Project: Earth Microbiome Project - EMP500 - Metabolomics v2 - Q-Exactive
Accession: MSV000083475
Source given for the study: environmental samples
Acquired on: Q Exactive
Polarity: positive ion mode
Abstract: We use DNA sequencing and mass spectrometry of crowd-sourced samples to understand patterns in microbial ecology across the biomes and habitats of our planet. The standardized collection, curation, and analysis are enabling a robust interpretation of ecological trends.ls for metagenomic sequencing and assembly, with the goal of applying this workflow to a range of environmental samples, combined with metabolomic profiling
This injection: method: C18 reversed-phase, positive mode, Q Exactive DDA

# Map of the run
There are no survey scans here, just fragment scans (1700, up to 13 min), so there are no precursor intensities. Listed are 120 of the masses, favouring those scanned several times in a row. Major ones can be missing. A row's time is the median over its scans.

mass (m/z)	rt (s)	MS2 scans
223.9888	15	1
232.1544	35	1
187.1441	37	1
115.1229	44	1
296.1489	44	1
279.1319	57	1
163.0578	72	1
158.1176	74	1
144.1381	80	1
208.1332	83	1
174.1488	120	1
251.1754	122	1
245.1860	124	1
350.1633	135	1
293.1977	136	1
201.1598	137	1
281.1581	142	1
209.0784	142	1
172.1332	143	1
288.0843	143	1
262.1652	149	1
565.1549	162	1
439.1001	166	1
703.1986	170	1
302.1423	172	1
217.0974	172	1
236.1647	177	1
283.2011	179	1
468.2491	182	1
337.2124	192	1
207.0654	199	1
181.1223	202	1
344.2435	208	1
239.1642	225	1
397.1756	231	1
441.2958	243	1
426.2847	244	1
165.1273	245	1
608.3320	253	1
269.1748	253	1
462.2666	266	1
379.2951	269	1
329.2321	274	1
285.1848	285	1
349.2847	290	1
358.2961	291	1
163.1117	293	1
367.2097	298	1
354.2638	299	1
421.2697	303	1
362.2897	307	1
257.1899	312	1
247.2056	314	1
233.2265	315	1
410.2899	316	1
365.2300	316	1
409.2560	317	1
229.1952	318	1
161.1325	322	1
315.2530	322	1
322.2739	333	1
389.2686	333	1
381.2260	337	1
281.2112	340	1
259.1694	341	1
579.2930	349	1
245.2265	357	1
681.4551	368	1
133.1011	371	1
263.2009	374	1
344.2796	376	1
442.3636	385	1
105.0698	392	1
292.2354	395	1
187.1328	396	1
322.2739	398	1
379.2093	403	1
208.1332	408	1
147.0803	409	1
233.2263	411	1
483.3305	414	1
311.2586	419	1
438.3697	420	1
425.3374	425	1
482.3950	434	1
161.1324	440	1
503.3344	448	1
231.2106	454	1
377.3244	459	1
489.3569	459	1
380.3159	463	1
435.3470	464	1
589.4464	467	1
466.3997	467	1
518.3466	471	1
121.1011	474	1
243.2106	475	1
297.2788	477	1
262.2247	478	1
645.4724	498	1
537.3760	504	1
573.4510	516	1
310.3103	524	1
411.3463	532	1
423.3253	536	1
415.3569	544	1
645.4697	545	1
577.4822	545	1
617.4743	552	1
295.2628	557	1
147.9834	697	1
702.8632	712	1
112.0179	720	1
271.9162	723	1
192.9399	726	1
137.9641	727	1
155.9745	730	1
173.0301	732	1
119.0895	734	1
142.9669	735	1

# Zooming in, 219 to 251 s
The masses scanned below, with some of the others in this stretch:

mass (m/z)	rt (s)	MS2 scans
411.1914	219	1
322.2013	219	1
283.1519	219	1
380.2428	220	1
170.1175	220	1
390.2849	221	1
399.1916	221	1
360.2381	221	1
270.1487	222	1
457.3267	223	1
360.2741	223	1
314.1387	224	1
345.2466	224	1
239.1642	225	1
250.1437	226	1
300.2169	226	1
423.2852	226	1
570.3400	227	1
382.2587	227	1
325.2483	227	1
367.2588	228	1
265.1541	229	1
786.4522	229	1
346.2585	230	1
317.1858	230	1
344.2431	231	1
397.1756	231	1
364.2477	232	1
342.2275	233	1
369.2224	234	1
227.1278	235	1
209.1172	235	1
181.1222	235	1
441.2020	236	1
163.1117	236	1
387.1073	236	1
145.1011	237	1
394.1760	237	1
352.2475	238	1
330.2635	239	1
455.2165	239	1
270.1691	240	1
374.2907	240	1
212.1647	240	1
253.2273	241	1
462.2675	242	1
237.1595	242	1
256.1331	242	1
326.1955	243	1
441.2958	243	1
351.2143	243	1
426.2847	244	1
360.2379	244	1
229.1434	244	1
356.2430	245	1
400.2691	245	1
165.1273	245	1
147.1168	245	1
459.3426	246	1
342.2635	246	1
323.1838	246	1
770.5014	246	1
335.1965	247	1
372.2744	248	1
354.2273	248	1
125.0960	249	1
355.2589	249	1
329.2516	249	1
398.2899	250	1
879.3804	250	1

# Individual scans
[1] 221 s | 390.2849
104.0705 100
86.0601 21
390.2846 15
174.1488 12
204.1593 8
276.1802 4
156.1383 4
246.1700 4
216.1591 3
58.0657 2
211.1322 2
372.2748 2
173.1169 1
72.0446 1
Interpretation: Best ion formula, uncertain: C20H40NO6+. This ion alone may not settle the call.
Peak formulas, by exact mass:
390.2846 C20H40NO6+ (precursor)
276.1802 C13H26NO5+
204.1593 C10H22NO3+
174.1488 C9H20NO2+
156.1383 C9H18NO+
104.0705 C4H10NO2+
86.0601 C4H8NO+

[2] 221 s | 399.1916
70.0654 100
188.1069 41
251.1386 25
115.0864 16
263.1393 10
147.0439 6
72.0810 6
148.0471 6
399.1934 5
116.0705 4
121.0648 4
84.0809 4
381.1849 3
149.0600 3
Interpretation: Ion C22H27N2O5+, likely [M+H]+ of C22H26N2O5; structure open.
Peak formulas, by exact mass:
399.1934 C22H27N2O5+ (precursor)
263.1393 C14H19N2O3+
251.1386 C13H19N2O3+
188.1069 C12H14NO+
147.0439 C9H7O2+
116.0705 C5H10NO2+
115.0864 C5H11N2O+
72.0810 C4H10N+
70.0654 C4H8N+

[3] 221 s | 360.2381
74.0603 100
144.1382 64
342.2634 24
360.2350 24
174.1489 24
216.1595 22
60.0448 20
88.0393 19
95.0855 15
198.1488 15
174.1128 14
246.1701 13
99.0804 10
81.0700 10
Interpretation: Best ion formula, uncertain: C18H34NO6+.
Peak formulas, by exact mass:
360.2350 C18H34NO6+ (precursor)
246.1701 C12H24NO4+
216.1595 C11H22NO3+
198.1488 C11H20NO2+
174.1489 C9H20NO2+
174.1128 C8H16NO3+
144.1382 C8H18NO+
99.0804 C6H11O+
95.0855 C7H11+
88.0393 C3H6NO2+
81.0700 C6H9+
74.0603 C3H8NO+
60.0448 C2H6NO+

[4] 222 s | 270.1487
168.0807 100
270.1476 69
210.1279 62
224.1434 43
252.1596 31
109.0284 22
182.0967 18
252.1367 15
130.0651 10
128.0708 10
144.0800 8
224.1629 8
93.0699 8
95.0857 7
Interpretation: The ion is C17H20NO2+.
Peak formulas, by exact mass:
270.1476 C17H20NO2+ (precursor)
224.1434 C16H18N+
210.1279 C15H16N+
182.0967 C13H12N+
168.0807 C12H10N+
144.0800 C10H10N+
130.0651 C9H8N+
128.0708 C6H10NO2+
109.0284 C6H5O2+
95.0857 C7H11+
93.0699 C7H9+

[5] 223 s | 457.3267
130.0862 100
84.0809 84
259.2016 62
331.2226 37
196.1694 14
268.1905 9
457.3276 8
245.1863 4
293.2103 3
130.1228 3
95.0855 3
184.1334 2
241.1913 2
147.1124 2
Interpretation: Ion C24H45N2O6+, likely [M+H]+ of C24H44N2O6; structure open. Class: Carboxylic acids and derivatives.
Peak formulas, by exact mass:
457.3276 C24H45N2O6+ (precursor)
331.2226 C16H31N2O5+
268.1905 C15H26NO3+
259.2016 C13H27N2O3+
196.1694 C12H22NO+
130.0862 C6H12NO2+
84.0809 C5H10N+
Chance of each structure for C24H44N2O6 [M+H]+:
CCCCCCCCCCCC(=O)NCCCCC(NC(=O)CCCCC(=O)O)C(=O)O, p=0.32
something else, p=0.68

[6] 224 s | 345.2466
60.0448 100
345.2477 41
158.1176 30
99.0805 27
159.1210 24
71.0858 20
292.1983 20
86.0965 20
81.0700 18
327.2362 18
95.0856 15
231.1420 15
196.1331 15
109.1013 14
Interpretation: Losses from the precursor: H2O to 327.2362. By mass alone: 109.1013 C8H13+, 99.0805 C6H11O+, 95.0856 C7H11+, 86.0965 C5H12N+, 81.0700 C6H9+, 71.0858 C5H11+, 60.0448 C2H6NO+. Often a marker: 86.0965 (leucine or isoleucine immonium); isomers are possible.

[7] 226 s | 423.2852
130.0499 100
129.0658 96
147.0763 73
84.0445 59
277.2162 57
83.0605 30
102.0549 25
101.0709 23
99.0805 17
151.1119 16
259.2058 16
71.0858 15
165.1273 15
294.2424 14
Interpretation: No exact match. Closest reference: FA 18:2 amide of glutamine ([M+H]+ 409.3061), shifted by +13.9793 (+O -H2). 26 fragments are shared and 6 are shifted. Likely C23H38N2O5, observed as [M+H]+. Probably CH2 oxidized to a carbonyl; the site is not known. The scaffold is a hypothesis.
Peak formulas, by exact mass:
294.2424 C18H32NO2+
277.2162 C18H29O2+
259.2058 C18H27O+
147.0763 C5H11N2O3+
130.0499 C5H8NO3+
129.0658 C5H9N2O2+
102.0549 C4H8NO2+
101.0709 C4H9N2O+
99.0805 C6H11O+
84.0445 C4H6NO+
83.0605 C4H7N2+
71.0858 C5H11+

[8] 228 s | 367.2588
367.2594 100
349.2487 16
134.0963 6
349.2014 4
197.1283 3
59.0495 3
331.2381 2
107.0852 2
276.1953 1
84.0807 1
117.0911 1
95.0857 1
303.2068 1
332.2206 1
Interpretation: The ion is C20H35N2O4+.
Peak formulas, by exact mass:
367.2594 C20H35N2O4+ (precursor)
349.2487 C20H33N2O3+
331.2381 C20H31N2O2+
303.2068 C18H27N2O2+
276.1953 C17H26NO2+
197.1283 C10H17N2O2+
134.0963 C9H12N+
117.0911 C6H13O2+
107.0852 C8H11+
95.0857 C7H11+
84.0807 C5H10N+
59.0495 C3H7O+

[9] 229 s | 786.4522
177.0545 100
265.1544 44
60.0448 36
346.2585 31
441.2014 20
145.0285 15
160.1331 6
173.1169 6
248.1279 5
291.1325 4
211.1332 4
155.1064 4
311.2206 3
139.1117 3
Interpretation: By mass alone: 173.1169 C9H17O3+, 160.1331 C8H18NO2+, 60.0448 C2H6NO+.

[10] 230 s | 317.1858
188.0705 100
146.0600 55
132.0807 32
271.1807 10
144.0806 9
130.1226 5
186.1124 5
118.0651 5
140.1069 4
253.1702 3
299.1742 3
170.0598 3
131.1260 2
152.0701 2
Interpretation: Ion C18H25N2O3+, likely [M+H]+ of C18H24N2O3; structure open.
Peak formulas, by exact mass:
271.1807 C17H23N2O+
188.0705 C11H10NO2+
186.1124 C9H16NO3+
146.0600 C9H8NO+
144.0806 C10H10N+
140.1069 C8H14NO+
132.0807 C9H10N+
130.1226 C7H16NO+
118.0651 C8H8N+

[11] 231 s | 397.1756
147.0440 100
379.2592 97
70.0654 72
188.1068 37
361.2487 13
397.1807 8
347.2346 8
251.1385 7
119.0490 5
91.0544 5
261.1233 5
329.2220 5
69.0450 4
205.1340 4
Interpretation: Ion C22H25N2O5+, likely [M+H]+ of C22H24N2O5; structure open.
Peak formulas, by exact mass:
261.1233 C14H17N2O3+
251.1385 C13H19N2O3+
205.1340 C12H17N2O+
188.1068 C12H14NO+
147.0440 C9H7O2+
119.0490 C8H7O+
91.0544 C7H7+
70.0654 C4H8N+
69.0450 C3H5N2+

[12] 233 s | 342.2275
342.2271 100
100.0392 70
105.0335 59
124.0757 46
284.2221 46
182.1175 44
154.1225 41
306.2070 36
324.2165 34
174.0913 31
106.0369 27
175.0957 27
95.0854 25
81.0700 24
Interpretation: Ion C18H32NO5+, likely [M+H]+ of C18H31NO5; structure open.
Peak formulas, by exact mass:
342.2271 C18H32NO5+ (precursor)
324.2165 C18H30NO4+
306.2070 C18H28NO3+
284.2221 C16H30NO3+
182.1175 C10H16NO2+
175.0957 C8H15O4+
174.0913 C11H12NO+
154.1225 C9H16NO+
124.0757 C7H10NO+
105.0335 C7H5O+
100.0392 C4H6NO2+
95.0854 C7H11+
81.0700 C6H9+

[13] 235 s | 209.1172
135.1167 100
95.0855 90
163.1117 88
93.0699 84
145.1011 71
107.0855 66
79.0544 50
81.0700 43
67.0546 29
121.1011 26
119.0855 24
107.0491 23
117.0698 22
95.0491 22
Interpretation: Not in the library, but it fragments like Dihydroactinidiolide (CC1(C)CCCC2(C)OC(=O)C=C12) offset by +27.9949 = +CO. 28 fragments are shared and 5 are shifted. That gives C12H16O3 ([M+H]+). Treat the relationship as a lead only.
Peak formulas, by exact mass:
163.1117 C11H15O+
145.1011 C11H13+
135.1167 C10H15+
119.0855 C9H11+
117.0698 C9H9+
107.0855 C8H11+
107.0491 C7H7O+
95.0855 C7H11+
95.0491 C6H7O+
93.0699 C7H9+
81.0700 C6H9+
79.0544 C6H7+
67.0546 C5H7+

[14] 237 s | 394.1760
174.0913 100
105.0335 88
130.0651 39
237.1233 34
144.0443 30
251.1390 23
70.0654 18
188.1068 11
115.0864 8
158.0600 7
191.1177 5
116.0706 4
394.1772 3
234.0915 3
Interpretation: Ion C22H24N3O4+, likely [M+H]+ of C22H23N3O4; structure open.
Peak formulas, by exact mass:
394.1772 C22H24N3O4+ (precursor)
251.1390 C13H19N2O3+
237.1233 C12H17N2O3+
191.1177 C11H15N2O+
188.1068 C12H14NO+
174.0913 C11H12NO+
158.0600 C10H8NO+
144.0443 C9H6NO+
130.0651 C9H8N+
116.0706 C5H10NO2+
115.0864 C5H11N2O+
105.0335 C7H5O+
70.0654 C4H8N+
Chance of each structure for C22H23N3O4 [M+H]+:
O=C(Cc1c[nH]c2ccccc12)NC(CCCNC(=O)c1ccccc1)C(=O)O (in silico), p=0.12
O=C(Cc1c[nH]c2ccccc12)NCCCC(NC(=O)c1ccccc1)C(=O)O (in silico), p=0.07
something else, p=0.81

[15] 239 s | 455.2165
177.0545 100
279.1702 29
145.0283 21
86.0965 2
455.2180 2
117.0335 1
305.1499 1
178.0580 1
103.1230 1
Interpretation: Ion C25H31N2O6+, likely [M+H]+ of C25H30N2O6; structure open. Class: Cinnamic acids and derivatives.
Peak formulas, by exact mass:
455.2180 C25H31N2O6+ (precursor)
279.1702 C15H23N2O3+
177.0545 C10H9O3+
145.0283 C9H5O2+
Chance of each structure for C25H30N2O6 [M+H]+:
COc1cc(C=CC(=O)NCCCCCNC(=O)C=Cc2ccc(O)c(OC)c2)ccc1O (in silico), p=0.21
something else, p=0.79

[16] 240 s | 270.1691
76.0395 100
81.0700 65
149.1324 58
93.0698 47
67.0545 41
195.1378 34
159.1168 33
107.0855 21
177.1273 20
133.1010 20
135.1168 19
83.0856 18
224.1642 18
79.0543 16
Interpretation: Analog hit: FA 11:1 amide of glycine | [M+H]+ | delta +27.9949 | +CO. 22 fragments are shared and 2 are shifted. Likely C14H23NO4, observed as [M+H]+. The scaffold is a hypothesis.
Peak formulas, by exact mass:
224.1642 C13H22NO2+
195.1378 C12H19O2+
177.1273 C12H17O+
149.1324 C11H17+
107.0855 C8H11+
93.0698 C7H9+
83.0856 C6H11+
81.0700 C6H9+
79.0543 C6H7+
76.0395 C2H6NO2+
67.0545 C5H7+

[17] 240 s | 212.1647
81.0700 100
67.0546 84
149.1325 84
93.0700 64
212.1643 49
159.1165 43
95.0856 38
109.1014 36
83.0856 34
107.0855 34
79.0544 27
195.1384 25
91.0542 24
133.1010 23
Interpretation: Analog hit: Dodecanedioic acid | O=C(O)CCCCCCCCCCC(=O)O | [M+H-H2O]+ | delta -0.9840 | +HN -O. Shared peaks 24, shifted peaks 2. Ion formula C12H22NO2+. The formula is firmer than the structure.
Peak formulas, by exact mass:
212.1643 C12H22NO2+ (precursor)
159.1165 C12H15+
149.1325 C11H17+
109.1014 C8H13+
107.0855 C8H11+
95.0856 C7H11+
93.0700 C7H9+
91.0542 C7H7+
83.0856 C6H11+
81.0700 C6H9+
79.0544 C6H7+
67.0546 C5H7+

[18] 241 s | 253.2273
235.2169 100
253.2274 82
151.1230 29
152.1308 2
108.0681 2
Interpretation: Ion C15H29N2O+, likely [M+H]+ of C15H28N2O; structure open.
Peak formulas, by exact mass:
253.2274 C15H29N2O+ (precursor)
235.2169 C15H27N2+
151.1230 C9H15N2+

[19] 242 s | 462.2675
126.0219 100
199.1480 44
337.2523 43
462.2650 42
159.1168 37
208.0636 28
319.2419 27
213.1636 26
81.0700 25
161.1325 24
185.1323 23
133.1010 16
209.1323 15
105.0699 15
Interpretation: Best ion formula, uncertain: C26H40NO4S+.
Peak formulas, by exact mass:
462.2650 C26H40NO4S+ (precursor)
337.2523 C24H33O+
319.2419 C24H31+
213.1636 C16H21+
209.1323 C16H17+
208.0636 C7H14NO4S+
199.1480 C15H19+
185.1323 C14H17+
161.1325 C12H17+
159.1168 C12H15+
126.0219 C2H8NO3S+
105.0699 C8H9+
81.0700 C6H9+

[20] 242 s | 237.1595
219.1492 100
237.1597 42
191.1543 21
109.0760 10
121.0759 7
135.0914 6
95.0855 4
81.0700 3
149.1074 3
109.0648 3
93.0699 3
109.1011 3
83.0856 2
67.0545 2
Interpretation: Ion C13H21N2O2+, likely [M+H]+ of C13H20N2O2; structure open.
Peak formulas, by exact mass:
237.1597 C13H21N2O2+ (precursor)
219.1492 C13H19N2O+
191.1543 C12H19N2+
135.0914 C8H11N2+
121.0759 C7H9N2+
109.0760 C6H9N2+

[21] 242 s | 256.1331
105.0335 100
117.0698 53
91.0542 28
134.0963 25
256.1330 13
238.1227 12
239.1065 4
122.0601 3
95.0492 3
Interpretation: Putatively N-Benzoyl-L-phenylalaninol (C16H17NO2, [M+H]+): c1cccc(CC(CO)NC(=O)c2ccccc2)c1. (Benzenoids > Benzene and substituted derivatives).
Peak formulas, by exact mass:
256.1330 C16H18NO2+ (precursor)
239.1065 C16H15O2+
238.1227 C16H16NO+
134.0963 C9H12N+
122.0601 C7H8NO+
117.0698 C9H9+
105.0335 C7H5O+ benzoyl
95.0492 C6H7O+
91.0542 C7H7+ benzyl/tropylium

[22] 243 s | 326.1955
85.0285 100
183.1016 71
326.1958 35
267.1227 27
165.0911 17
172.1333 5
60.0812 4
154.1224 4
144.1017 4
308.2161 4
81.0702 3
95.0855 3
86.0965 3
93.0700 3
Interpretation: [M+H]+ of CAR 10:3;O, C17H27NO5 (rule-based lipid annotation). Only the carbons, unsaturation and extra oxygens of the chain are known.
Peak formulas, by exact mass:
326.1958 C17H28NO5+ (precursor)
267.1227 C14H19O5+
183.1016 C10H15O3+
172.1333 C9H18NO2+
165.0911 C10H13O2+
154.1224 C9H16NO+
85.0285 C4H5O2+
60.0812 C3H10N+

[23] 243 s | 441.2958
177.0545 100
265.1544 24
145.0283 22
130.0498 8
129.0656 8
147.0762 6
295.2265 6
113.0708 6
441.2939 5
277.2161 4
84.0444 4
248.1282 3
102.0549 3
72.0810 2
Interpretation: The ion is C23H41N2O6+. This ion alone may not settle the call.
Peak formulas, by exact mass:
441.2939 C23H41N2O6+ (precursor)
295.2265 C18H31O3+
277.2161 C18H29O2+
265.1544 C14H21N2O3+
177.0545 C10H9O3+
147.0762 C5H11N2O3+
145.0283 C9H5O2+
130.0498 C5H8NO3+
129.0656 C5H9N2O2+
113.0708 C5H9N2O+
84.0444 C4H6NO+

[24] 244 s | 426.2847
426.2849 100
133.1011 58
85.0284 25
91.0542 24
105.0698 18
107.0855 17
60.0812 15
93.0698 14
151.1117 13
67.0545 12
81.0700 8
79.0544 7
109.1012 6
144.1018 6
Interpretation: Level 3: CAR 16:3;O2 | C23H39NO6 | [M+H]+.
Peak formulas, by exact mass:
426.2849 C23H40NO6+ (precursor)
151.1117 C10H15O+
144.1018 C7H14NO2+
109.1012 C8H13+
107.0855 C8H11+
105.0698 C8H9+
93.0698 C7H9+
91.0542 C7H7+
85.0284 C4H5O2+
81.0700 C6H9+
79.0544 C6H7+
67.0545 C5H7+
60.0812 C3H10N+

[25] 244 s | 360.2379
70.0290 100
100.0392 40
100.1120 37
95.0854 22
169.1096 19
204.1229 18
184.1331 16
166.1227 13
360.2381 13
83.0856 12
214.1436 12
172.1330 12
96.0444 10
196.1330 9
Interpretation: Ion C18H34NO6+, likely [M+H]+ of C18H33NO6; structure open.
Peak formulas, by exact mass:
360.2381 C18H34NO6+ (precursor)
214.1436 C11H20NO3+
204.1229 C9H18NO4+
196.1330 C11H18NO2+
184.1331 C10H18NO2+
172.1330 C9H18NO2+
166.1227 C10H16NO+
100.1120 C6H14N+
100.0392 C4H6NO2+
96.0444 C5H6NO+
95.0854 C7H11+
83.0856 C6H11+
70.0290 C3H4NO+

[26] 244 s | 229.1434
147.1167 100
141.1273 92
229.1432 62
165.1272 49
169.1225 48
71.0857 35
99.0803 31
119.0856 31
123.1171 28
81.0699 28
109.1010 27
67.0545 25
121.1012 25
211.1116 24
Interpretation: Ion C12H21O4+, likely [M+H]+ of C12H20O4; structure open.
Peak formulas, by exact mass:
229.1432 C12H21O4+ (precursor)
169.1225 C10H17O2+
165.1272 C11H17O+
147.1167 C11H15+
141.1273 C9H17O+
123.1171 C9H15+
119.0856 C9H11+
109.1010 C8H13+
99.0803 C6H11O+
81.0699 C6H9+
71.0857 C5H11+
67.0545 C5H7+
Chance of each structure for C12H20O4 [M+H]+:
CCCCCC(=O)CCCC(=O)CC(=O)O (in silico), p=0.13
5,7-dioxododecanoic acid, CCCCCC(=O)CC(=O)CCCC(=O)O, p=0.05
something else, p=0.82

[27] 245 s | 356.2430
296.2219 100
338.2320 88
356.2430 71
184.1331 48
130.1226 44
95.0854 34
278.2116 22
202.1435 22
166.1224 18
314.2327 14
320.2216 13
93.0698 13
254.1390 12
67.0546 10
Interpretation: The ion is C19H34NO5+.
Peak formulas, by exact mass:
356.2430 C19H34NO5+ (precursor)
338.2320 C19H32NO4+
320.2216 C19H30NO3+
314.2327 C17H32NO4+
296.2219 C17H30NO3+
278.2116 C17H28NO2+
254.1390 C13H20NO4+
202.1435 C10H20NO3+
184.1331 C10H18NO2+
166.1224 C10H16NO+
130.1226 C7H16NO+
95.0854 C7H11+
93.0698 C7H9+
67.0546 C5H7+

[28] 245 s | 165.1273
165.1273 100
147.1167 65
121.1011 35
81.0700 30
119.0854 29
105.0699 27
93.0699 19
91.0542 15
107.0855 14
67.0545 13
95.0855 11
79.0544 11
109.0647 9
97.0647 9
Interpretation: The ion is C11H17O+. Class: Organooxygen compounds.
Peak formulas, by exact mass:
165.1273 C11H17O+ (precursor)
147.1167 C11H15+
119.0854 C9H11+
109.0647 C7H9O+
107.0855 C8H11+
105.0699 C8H9+
97.0647 C6H9O+
95.0855 C7H11+
93.0699 C7H9+
91.0542 C7H7+
81.0700 C6H9+
79.0544 C6H7+
67.0545 C5H7+

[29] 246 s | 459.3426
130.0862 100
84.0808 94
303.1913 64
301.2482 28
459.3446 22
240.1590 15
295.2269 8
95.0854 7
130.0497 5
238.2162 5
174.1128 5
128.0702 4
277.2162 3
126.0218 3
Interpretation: Ion C24H47N2O6+, likely [M+H]+ of C24H46N2O6; structure open.
Peak formulas, by exact mass:
459.3446 C24H47N2O6+ (precursor)
303.1913 C14H27N2O5+
301.2482 C16H33N2O3+
295.2269 C18H31O3+
240.1590 C13H22NO3+
238.2162 C15H28NO+
174.1128 C8H16NO3+
130.0862 C6H12NO2+
130.0497 C5H8NO3+
128.0702 C6H10NO2+
95.0854 C7H11+
84.0808 C5H10N+

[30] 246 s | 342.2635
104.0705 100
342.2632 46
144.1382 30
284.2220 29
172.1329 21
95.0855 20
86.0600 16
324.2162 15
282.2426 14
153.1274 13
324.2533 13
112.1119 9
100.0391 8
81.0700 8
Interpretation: The ion is C19H36NO4+.
Peak formulas, by exact mass:
342.2632 C19H36NO4+ (precursor)
324.2533 C19H34NO3+
284.2220 C16H30NO3+
282.2426 C17H32NO2+
172.1329 C9H18NO2+
153.1274 C10H17O+
144.1382 C8H18NO+
112.1119 C7H14N+
104.0705 C4H10NO2+
100.0391 C4H6NO2+
95.0855 C7H11+
86.0600 C4H8NO+
81.0700 C6H9+

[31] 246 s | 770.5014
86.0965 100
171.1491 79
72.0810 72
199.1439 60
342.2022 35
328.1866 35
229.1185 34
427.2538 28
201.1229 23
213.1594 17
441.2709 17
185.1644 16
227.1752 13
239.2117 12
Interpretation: By mass alone: 171.1491 C9H19N2O+, 86.0965 C5H12N+, 72.0810 C4H10N+. Often a marker: 86.0965 (leucine or isoleucine immonium); isomers are possible.

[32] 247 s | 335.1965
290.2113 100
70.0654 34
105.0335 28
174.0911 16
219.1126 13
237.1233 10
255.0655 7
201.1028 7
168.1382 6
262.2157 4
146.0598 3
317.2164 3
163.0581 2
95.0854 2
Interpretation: Best ion formula, uncertain: C18H27N2O4+.

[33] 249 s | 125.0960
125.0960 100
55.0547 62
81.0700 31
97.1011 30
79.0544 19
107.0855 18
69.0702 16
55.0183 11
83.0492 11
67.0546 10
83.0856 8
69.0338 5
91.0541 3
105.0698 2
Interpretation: The ion is C8H13O+.
Peak formulas, by exact mass:
125.0960 C8H13O+ (precursor)
107.0855 C8H11+
97.1011 C7H13+
91.0541 C7H7+
83.0856 C6H11+
83.0492 C5H7O+
81.0700 C6H9+
79.0544 C6H7+
69.0702 C5H9+
69.0338 C4H5O+
67.0546 C5H7+
55.0547 C4H7+
55.0183 C3H3O+

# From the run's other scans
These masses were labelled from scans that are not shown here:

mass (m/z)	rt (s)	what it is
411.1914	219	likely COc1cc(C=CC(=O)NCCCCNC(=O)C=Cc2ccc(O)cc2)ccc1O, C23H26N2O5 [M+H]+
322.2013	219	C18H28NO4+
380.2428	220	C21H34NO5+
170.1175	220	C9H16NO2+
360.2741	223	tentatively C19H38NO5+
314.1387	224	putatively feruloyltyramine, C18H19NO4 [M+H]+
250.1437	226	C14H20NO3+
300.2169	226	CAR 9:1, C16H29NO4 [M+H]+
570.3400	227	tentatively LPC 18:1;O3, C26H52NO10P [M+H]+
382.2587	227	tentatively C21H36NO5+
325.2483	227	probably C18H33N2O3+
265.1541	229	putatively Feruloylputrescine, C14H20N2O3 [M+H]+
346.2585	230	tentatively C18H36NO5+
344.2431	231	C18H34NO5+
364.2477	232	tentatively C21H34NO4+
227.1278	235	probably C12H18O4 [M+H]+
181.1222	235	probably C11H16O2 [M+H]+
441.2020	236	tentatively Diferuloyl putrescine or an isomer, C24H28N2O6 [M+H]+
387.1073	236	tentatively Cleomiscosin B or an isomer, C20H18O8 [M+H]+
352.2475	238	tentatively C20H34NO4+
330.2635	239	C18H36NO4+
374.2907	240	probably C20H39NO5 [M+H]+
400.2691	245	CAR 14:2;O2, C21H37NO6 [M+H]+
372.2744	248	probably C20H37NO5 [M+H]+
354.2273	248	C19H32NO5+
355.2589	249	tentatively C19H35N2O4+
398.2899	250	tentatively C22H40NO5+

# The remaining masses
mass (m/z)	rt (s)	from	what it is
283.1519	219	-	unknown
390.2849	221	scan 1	tentatively C20H40NO6+
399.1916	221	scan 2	probably C22H26N2O5 [M+H]+
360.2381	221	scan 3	tentatively C18H34NO6+
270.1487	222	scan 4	C17H20NO2+
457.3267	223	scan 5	probably C24H44N2O6 [M+H]+
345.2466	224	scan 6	unknown
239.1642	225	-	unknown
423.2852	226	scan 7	probably C23H38N2O5 [M+H]+
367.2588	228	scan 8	C20H35N2O4+
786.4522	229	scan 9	unknown
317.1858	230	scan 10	probably C18H24N2O3 [M+H]+
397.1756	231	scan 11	probably C22H24N2O5 [M+H]+
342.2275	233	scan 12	probably C18H31NO5 [M+H]+
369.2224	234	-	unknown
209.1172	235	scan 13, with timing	probably [M+H-H2O]+ of the molecule that gives 227.1278 (C12H18O4)
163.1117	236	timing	probably [M+H-H2O]+ of the molecule that gives 181.1222 (C11H16O2)
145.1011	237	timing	probably [M+H-2H2O]+ of the molecule that gives 181.1222 (C11H16O2)
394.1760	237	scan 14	probably C22H23N3O4 [M+H]+
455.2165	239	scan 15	probably C25H30N2O6 [M+H]+
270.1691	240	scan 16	probably C14H23NO4 [M+H]+
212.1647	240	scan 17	C12H22NO2+
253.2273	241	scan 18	probably C15H28N2O [M+H]+
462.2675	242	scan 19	tentatively C26H40NO4S+
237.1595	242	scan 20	probably C13H20N2O2 [M+H]+
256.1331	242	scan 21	putatively N-Benzoyl-L-phenylalaninol, C16H17NO2 [M+H]+
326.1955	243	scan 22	CAR 10:3;O, C17H27NO5 [M+H]+
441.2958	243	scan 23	probably C23H41N2O6+
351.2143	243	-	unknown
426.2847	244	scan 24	CAR 16:3;O2, C23H39NO6 [M+H]+
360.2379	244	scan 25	probably C18H33NO6 [M+H]+
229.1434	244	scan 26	probably C12H20O4 [M+H]+
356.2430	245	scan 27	C19H34NO5+
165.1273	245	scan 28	C11H17O+
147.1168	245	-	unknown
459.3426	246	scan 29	probably C24H46N2O6 [M+H]+
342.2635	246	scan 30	C19H36NO4+
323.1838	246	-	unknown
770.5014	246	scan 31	unknown
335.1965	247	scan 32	tentatively C18H27N2O4+
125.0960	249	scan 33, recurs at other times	C8H13O+ (perhaps background, or a peak's tail)
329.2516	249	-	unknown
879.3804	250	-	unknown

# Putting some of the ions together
- At 235 s, 2 masses probably come from one molecule, C12H18O4: 227.1278 [M+H]+ and 209.1172 [M+H-H2O]+.
- At 235 s, 3 masses probably come from one molecule, C11H16O2: 181.1222 [M+H]+, 163.1117 [M+H-H2O]+ and 145.1011 [M+H-2H2O]+.